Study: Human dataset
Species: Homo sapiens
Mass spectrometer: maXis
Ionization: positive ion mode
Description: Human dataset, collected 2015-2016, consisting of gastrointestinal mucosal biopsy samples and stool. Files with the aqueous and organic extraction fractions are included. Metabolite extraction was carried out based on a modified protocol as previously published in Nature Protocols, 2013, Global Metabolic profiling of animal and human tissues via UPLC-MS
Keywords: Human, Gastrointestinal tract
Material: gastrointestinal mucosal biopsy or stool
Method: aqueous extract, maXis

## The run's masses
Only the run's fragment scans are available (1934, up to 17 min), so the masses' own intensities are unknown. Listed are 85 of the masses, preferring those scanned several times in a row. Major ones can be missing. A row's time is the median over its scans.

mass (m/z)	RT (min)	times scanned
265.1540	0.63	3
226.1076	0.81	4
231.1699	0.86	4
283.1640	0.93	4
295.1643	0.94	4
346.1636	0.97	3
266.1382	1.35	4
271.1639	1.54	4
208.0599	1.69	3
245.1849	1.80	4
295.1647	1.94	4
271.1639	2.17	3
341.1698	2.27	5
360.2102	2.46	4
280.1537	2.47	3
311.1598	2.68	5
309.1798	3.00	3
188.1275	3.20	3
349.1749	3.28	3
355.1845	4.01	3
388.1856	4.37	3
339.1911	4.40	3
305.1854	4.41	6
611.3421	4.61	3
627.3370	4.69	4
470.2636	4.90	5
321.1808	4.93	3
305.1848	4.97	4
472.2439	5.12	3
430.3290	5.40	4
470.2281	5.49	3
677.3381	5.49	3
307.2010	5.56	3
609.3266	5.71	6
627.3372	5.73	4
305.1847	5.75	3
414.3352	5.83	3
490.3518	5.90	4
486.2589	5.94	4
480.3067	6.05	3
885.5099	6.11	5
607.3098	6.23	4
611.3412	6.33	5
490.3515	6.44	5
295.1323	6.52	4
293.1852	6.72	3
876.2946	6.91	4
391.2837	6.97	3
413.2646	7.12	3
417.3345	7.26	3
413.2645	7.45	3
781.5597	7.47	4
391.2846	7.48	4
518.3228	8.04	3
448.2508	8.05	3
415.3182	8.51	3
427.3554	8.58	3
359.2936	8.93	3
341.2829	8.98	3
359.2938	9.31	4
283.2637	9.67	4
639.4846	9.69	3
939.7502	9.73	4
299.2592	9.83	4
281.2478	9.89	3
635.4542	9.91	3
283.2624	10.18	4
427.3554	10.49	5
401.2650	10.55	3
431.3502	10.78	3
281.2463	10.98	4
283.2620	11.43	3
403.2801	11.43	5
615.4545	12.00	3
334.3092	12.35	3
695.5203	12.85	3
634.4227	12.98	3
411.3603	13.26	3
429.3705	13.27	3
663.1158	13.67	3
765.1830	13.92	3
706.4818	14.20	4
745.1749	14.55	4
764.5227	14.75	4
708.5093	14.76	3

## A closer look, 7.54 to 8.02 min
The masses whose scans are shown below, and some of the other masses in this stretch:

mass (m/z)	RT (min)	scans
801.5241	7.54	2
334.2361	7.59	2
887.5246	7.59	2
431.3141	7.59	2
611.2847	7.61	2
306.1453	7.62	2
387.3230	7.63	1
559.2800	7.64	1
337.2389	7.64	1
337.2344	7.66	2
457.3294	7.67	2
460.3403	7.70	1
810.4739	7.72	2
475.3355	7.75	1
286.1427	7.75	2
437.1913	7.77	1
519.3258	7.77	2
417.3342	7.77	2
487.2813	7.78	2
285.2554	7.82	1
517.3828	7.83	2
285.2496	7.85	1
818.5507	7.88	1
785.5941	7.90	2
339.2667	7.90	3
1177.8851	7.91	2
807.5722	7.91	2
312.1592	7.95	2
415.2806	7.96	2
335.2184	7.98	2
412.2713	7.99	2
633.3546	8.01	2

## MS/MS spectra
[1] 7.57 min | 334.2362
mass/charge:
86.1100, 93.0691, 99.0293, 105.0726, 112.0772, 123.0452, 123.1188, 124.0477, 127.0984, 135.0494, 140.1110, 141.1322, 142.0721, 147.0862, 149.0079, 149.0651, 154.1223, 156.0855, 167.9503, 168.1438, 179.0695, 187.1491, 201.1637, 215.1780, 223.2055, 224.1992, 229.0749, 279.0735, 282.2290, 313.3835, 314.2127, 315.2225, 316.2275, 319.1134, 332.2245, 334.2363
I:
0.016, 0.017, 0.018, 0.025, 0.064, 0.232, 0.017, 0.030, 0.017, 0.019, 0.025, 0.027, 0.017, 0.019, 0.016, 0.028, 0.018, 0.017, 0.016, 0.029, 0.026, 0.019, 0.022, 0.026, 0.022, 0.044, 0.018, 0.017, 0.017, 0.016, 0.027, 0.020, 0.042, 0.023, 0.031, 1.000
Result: Best ion formula, uncertain: C20H32NO3+.

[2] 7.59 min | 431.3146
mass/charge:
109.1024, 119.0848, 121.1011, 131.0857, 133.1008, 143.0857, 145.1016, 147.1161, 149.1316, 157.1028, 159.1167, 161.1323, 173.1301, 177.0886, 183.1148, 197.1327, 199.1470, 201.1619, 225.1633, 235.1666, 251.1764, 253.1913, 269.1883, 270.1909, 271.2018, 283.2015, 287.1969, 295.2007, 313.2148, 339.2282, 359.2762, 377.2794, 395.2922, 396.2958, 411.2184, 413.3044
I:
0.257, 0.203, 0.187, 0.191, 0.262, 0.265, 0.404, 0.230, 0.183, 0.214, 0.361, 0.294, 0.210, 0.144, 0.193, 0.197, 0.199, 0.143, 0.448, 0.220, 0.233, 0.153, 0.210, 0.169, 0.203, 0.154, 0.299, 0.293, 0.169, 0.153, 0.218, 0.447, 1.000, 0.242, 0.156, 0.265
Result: The ion is C27H43O4+. This scan alone may not settle the call.

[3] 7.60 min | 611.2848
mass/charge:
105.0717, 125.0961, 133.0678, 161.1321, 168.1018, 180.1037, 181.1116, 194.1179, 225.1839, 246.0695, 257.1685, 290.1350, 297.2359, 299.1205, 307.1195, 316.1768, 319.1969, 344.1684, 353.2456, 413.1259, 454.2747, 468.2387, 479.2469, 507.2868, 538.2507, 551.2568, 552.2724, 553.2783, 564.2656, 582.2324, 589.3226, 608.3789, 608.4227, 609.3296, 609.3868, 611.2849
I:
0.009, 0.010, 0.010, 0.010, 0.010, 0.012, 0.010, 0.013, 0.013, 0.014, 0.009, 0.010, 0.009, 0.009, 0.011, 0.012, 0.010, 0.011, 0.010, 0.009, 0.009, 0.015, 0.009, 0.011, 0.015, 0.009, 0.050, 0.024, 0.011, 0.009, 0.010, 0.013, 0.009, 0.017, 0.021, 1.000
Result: Low-mass fragments fit 161.1321 C12H17+, 125.0961 C8H13O+.

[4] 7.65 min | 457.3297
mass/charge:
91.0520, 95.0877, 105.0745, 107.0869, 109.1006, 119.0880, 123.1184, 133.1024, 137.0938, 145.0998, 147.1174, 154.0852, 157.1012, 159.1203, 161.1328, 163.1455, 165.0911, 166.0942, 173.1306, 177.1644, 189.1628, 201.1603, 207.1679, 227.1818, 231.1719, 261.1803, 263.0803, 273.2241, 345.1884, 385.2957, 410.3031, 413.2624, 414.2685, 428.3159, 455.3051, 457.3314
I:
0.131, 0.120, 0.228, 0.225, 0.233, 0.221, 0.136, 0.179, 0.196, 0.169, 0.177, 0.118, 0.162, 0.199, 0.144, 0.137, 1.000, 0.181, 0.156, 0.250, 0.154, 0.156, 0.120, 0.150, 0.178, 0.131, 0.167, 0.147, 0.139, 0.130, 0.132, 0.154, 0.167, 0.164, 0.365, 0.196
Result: Best ion formula, uncertain: C29H45O4+. Some main peaks are unassigned, so the spectrum may be mixed.

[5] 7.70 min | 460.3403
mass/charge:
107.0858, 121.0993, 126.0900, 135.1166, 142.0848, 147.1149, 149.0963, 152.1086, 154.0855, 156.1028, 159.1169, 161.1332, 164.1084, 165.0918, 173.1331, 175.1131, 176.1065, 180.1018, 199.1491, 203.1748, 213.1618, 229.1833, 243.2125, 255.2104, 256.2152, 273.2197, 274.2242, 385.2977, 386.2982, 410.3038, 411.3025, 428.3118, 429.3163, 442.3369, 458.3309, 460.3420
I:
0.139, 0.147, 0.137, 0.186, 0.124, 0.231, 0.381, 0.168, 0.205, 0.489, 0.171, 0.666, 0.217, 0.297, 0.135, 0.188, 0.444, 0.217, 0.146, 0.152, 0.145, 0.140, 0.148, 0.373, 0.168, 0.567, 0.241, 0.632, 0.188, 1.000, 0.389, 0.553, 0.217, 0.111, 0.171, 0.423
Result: The ion is C28H46NO4+.
Peaks:
  460.3420 precursor
  410.3038 C27H40NO2+
  385.2977 C25H39NO2+•
  255.2104 C19H27+
  229.1833 C16H23N+•
  199.1491 C15H19+
  180.1018 C10H14NO2+
  176.1065 C11H14NO+
  173.1331 C13H17+
  165.0918 C10H13O2+
  161.1332 C12H17+
  159.1169 C12H15+
  156.1028 C8H14NO2+
  154.0855 C8H12NO2+
  149.0963 C10H13O+
  135.1166 C10H15+
  107.0858 C8H11+

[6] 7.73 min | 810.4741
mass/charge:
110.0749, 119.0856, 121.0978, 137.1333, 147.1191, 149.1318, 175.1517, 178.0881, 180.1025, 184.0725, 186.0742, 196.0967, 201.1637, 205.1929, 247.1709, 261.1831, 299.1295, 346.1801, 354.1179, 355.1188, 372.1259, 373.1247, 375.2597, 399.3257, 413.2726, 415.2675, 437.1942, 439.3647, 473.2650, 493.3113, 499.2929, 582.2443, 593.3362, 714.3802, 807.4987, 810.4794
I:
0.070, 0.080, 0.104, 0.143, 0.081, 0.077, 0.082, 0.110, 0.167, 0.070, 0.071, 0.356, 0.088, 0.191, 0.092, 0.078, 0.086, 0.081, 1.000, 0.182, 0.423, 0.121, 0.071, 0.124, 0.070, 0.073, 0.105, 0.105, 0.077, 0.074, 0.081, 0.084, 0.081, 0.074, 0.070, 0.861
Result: Low-mass fragments fit 149.1318 C11H17+, 137.1333 C10H17+, 119.0856 C9H11+.

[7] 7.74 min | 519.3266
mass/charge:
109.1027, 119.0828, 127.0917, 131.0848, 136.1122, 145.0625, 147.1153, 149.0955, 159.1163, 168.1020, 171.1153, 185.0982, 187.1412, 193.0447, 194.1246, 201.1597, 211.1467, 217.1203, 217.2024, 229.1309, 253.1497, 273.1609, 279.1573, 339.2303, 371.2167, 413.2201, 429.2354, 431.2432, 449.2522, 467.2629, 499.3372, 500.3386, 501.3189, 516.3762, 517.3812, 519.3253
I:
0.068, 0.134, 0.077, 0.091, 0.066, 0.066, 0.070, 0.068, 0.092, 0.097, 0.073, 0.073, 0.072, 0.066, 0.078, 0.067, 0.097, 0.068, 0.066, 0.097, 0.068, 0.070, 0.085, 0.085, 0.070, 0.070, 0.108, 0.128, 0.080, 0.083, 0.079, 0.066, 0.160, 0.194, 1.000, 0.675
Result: Losses from the precursor: H2O to 501.3189. Low-mass fragments fit 159.1163 C12H15+, 136.1122 C9H14N+, 131.0848 C10H11+.

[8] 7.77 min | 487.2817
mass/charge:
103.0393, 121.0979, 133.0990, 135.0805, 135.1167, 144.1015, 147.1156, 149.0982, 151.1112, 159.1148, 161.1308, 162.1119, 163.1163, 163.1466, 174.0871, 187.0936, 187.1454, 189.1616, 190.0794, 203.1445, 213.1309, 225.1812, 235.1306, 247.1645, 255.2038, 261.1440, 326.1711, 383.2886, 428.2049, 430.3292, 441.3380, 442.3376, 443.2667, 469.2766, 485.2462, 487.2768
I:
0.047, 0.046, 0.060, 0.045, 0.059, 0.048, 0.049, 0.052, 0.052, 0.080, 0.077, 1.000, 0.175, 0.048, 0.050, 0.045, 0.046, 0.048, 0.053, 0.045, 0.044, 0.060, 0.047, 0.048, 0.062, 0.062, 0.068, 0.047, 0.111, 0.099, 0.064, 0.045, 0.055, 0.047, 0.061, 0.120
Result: Low-mass fragments fit 174.0871 C6H12N3O3+, 135.1167 C10H15+.

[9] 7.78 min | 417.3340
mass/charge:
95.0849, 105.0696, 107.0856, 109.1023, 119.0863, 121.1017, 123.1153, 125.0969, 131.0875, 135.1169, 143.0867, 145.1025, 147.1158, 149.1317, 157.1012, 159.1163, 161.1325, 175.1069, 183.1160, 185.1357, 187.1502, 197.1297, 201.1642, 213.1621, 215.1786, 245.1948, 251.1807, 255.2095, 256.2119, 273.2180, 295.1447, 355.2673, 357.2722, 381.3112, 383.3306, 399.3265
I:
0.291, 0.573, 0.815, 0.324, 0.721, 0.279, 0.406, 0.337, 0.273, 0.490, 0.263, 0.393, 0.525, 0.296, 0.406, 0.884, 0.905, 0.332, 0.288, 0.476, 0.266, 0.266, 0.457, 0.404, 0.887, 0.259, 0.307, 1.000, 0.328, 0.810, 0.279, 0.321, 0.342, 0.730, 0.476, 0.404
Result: The ion is C27H45O3+.
Peaks:
  399.3265 C27H43O2+ loss of H2O
  255.2095 C19H27+ loss of C8H18O3
  215.1786 C16H23+
  201.1642 C15H21+
  183.1160 C14H15+
  161.1325 C12H17+
  159.1163 C12H15+
  157.1012 C12H13+
  149.1317 C11H17+
  147.1158 C11H15+
  135.1169 C10H15+
  125.0969 C8H13O+
  121.1017 C9H13+
  119.0863 C9H11+
  107.0856 C8H11+
  105.0696 C8H9+
  95.0849 C7H11+
Possible structures for C27H44O3 [M+H]+ (probability):
  Secalciferol, C=C1CCC(O)CC1=CC=C1CCCC2(C)C1CCC2C(C)CCC(O)C(C)(C)O 10%
  Calcitriol, C=C1C(=CC=C2CCCC3(C)C2CCC3C(C)CCCC(C)(C)O)CC(O)CC1O 9%
  20S,23-dihydroxycholecalciferol, C=C1CCC(O)CC1=CC=C1CCCC2(C)C1CCC2C(C)(O)CC(O)CC(C)C 3%
  something else 78%

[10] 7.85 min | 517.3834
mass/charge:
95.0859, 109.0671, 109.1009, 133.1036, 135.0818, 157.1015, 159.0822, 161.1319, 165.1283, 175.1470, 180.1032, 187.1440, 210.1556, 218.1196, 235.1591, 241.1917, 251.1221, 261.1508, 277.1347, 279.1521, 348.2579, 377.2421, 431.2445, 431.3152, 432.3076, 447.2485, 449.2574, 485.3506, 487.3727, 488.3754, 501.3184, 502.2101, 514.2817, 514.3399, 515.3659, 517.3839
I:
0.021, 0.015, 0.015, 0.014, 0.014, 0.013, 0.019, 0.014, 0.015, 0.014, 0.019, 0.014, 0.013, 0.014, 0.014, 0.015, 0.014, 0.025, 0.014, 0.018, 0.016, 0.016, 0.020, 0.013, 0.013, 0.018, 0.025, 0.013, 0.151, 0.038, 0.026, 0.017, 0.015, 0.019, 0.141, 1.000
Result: Losses from the precursor: CH2O to 487.3727. Low-mass fragments fit 161.1319 C12H17+, 157.1015 C12H13+, 109.1009 C8H13+, 95.0859 C7H11+.

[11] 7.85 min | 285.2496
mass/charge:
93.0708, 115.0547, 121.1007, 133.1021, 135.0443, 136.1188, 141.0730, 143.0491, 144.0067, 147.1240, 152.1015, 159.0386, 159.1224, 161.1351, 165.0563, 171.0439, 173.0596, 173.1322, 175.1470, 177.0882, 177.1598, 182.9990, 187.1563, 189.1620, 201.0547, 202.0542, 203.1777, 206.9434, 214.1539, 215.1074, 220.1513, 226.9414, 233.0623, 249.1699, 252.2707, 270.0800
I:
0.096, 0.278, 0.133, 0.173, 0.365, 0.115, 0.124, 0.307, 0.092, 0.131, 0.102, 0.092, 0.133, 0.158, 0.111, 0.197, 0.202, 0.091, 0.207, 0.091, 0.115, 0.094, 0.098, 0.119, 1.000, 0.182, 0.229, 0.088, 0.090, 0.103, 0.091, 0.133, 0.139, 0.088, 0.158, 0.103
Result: Not annotated.

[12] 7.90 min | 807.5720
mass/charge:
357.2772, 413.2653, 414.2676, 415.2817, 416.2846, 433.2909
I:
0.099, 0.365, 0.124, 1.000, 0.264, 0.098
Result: The ion is C48H80NaO8+. Class: Steroids and steroid derivatives.
Peaks:
  415.2817 C24H40NaO4+
  413.2653 C24H38NaO4+

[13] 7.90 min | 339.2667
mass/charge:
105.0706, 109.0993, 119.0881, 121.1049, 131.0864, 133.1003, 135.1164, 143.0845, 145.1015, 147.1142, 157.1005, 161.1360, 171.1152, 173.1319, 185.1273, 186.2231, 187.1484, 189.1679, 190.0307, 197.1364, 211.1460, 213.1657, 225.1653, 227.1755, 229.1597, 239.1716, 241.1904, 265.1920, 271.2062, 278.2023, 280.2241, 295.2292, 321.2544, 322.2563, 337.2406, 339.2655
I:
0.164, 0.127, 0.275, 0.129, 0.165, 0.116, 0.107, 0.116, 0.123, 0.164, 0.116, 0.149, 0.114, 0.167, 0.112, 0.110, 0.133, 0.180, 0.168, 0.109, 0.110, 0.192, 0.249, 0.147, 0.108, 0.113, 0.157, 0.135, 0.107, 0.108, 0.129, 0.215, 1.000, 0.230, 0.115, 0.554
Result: Losses from the precursor: C5H8 to 271.2062. Low-mass fragments fit 173.1319 C13H17+, 157.1005 C12H13+, 145.1015 C11H13+, 135.1164 C10H15+, 105.0706 C8H9+.

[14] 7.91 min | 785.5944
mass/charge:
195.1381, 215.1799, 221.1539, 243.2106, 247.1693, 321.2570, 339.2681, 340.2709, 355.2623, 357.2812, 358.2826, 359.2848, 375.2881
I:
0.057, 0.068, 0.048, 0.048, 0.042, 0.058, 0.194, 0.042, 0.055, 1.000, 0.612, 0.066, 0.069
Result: The ion is C48H81O8+.

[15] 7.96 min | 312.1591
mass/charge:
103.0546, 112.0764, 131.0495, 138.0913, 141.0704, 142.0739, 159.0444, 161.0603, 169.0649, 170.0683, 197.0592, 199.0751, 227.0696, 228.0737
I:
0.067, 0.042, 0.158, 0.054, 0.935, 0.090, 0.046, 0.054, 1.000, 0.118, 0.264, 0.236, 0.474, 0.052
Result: The ion is C19H22NO3+.
Peaks:
  227.0696 C14H11O3+ loss of C5H11N
  199.0751 C13H11O2+ loss of C6H11NO
  197.0592 C13H9O2+ loss of C6H13NO
  169.0649 C12H9O+ loss of C7H13NO2
  161.0603 C10H9O2+ loss of C9H13NO
  159.0444 C10H7O2+ loss of C9H15NO
  141.0704 C11H9+ loss of C8H13NO3
  138.0913 C8H12NO+ loss of C11H10O2
  131.0495 C9H7O+ loss of C10H15NO2
  112.0764 C6H10NO+
  103.0546 C8H7+

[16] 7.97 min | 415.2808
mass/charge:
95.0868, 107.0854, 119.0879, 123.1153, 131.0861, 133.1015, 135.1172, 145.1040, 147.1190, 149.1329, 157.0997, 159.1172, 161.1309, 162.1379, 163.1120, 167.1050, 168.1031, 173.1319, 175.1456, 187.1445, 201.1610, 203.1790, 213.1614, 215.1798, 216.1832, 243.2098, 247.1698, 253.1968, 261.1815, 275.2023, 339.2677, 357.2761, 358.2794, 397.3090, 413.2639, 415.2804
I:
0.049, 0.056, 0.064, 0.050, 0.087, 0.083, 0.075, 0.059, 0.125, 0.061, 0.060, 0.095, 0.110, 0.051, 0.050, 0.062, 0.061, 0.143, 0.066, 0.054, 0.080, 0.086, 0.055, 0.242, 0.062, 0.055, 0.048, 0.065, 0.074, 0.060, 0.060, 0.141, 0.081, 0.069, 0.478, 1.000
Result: The ion is C24H40NaO4+. Class: Steroids and steroid derivatives.
Peaks:
  415.2804 precursor
  357.2761 C22H38NaO2+ loss of C2H2O2
  339.2677 C24H35O+
  261.1815 C15H26NaO2+ loss of C9H14O2
  247.1698 C16H23O2+ loss of C8H17NaO2
  243.2098 C18H27+ loss of C6H13NaO4
  215.1798 C16H23+
  203.1790 C15H23+
  173.1319 C13H17+
  167.1050 C8H16NaO2+
  163.1120 C11H15O+
  159.1172 C12H15+
  149.1329 C11H17+
  135.1172 C10H15+
  133.1015 C10H13+
  131.0861 C10H11+
  107.0854 C8H11+

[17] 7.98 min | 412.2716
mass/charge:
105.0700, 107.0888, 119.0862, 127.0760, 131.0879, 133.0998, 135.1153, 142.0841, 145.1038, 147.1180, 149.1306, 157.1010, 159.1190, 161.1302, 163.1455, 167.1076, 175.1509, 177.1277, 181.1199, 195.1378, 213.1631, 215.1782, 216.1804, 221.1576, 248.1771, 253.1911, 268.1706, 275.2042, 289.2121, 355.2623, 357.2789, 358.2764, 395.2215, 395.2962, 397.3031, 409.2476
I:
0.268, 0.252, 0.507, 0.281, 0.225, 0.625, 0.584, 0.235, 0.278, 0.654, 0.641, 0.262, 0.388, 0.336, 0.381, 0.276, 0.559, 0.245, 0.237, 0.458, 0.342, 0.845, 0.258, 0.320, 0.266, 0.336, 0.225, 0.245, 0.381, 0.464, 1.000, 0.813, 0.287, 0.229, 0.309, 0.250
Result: Low-mass fragments fit 157.1010 C12H13+, 127.0760 C7H11O2+, 119.0862 C9H11+, 105.0700 C8H9+.

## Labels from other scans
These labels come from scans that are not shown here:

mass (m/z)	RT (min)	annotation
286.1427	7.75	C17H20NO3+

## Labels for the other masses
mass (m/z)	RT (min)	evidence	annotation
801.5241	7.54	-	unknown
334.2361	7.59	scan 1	tentatively C20H32NO3+
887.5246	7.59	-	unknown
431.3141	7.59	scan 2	probably C27H43O4+
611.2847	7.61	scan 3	unknown
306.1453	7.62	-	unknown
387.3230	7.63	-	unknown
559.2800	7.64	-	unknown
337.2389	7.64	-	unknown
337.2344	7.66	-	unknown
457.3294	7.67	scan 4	tentatively C29H45O4+ (the spectrum may be mixed)
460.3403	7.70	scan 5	C28H46NO4+
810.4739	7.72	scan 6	unknown
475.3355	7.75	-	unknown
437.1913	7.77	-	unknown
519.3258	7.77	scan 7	unknown
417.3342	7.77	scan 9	C27H45O3+
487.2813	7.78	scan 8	unknown
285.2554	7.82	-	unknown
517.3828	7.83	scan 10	unknown
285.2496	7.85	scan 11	unknown
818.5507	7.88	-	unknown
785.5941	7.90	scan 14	probably C48H81O8+
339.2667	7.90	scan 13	unknown
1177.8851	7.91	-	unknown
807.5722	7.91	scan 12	C48H80NaO8+
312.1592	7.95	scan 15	C19H22NO3+
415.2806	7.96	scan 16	C24H40NaO4+
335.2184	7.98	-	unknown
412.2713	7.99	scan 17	unknown
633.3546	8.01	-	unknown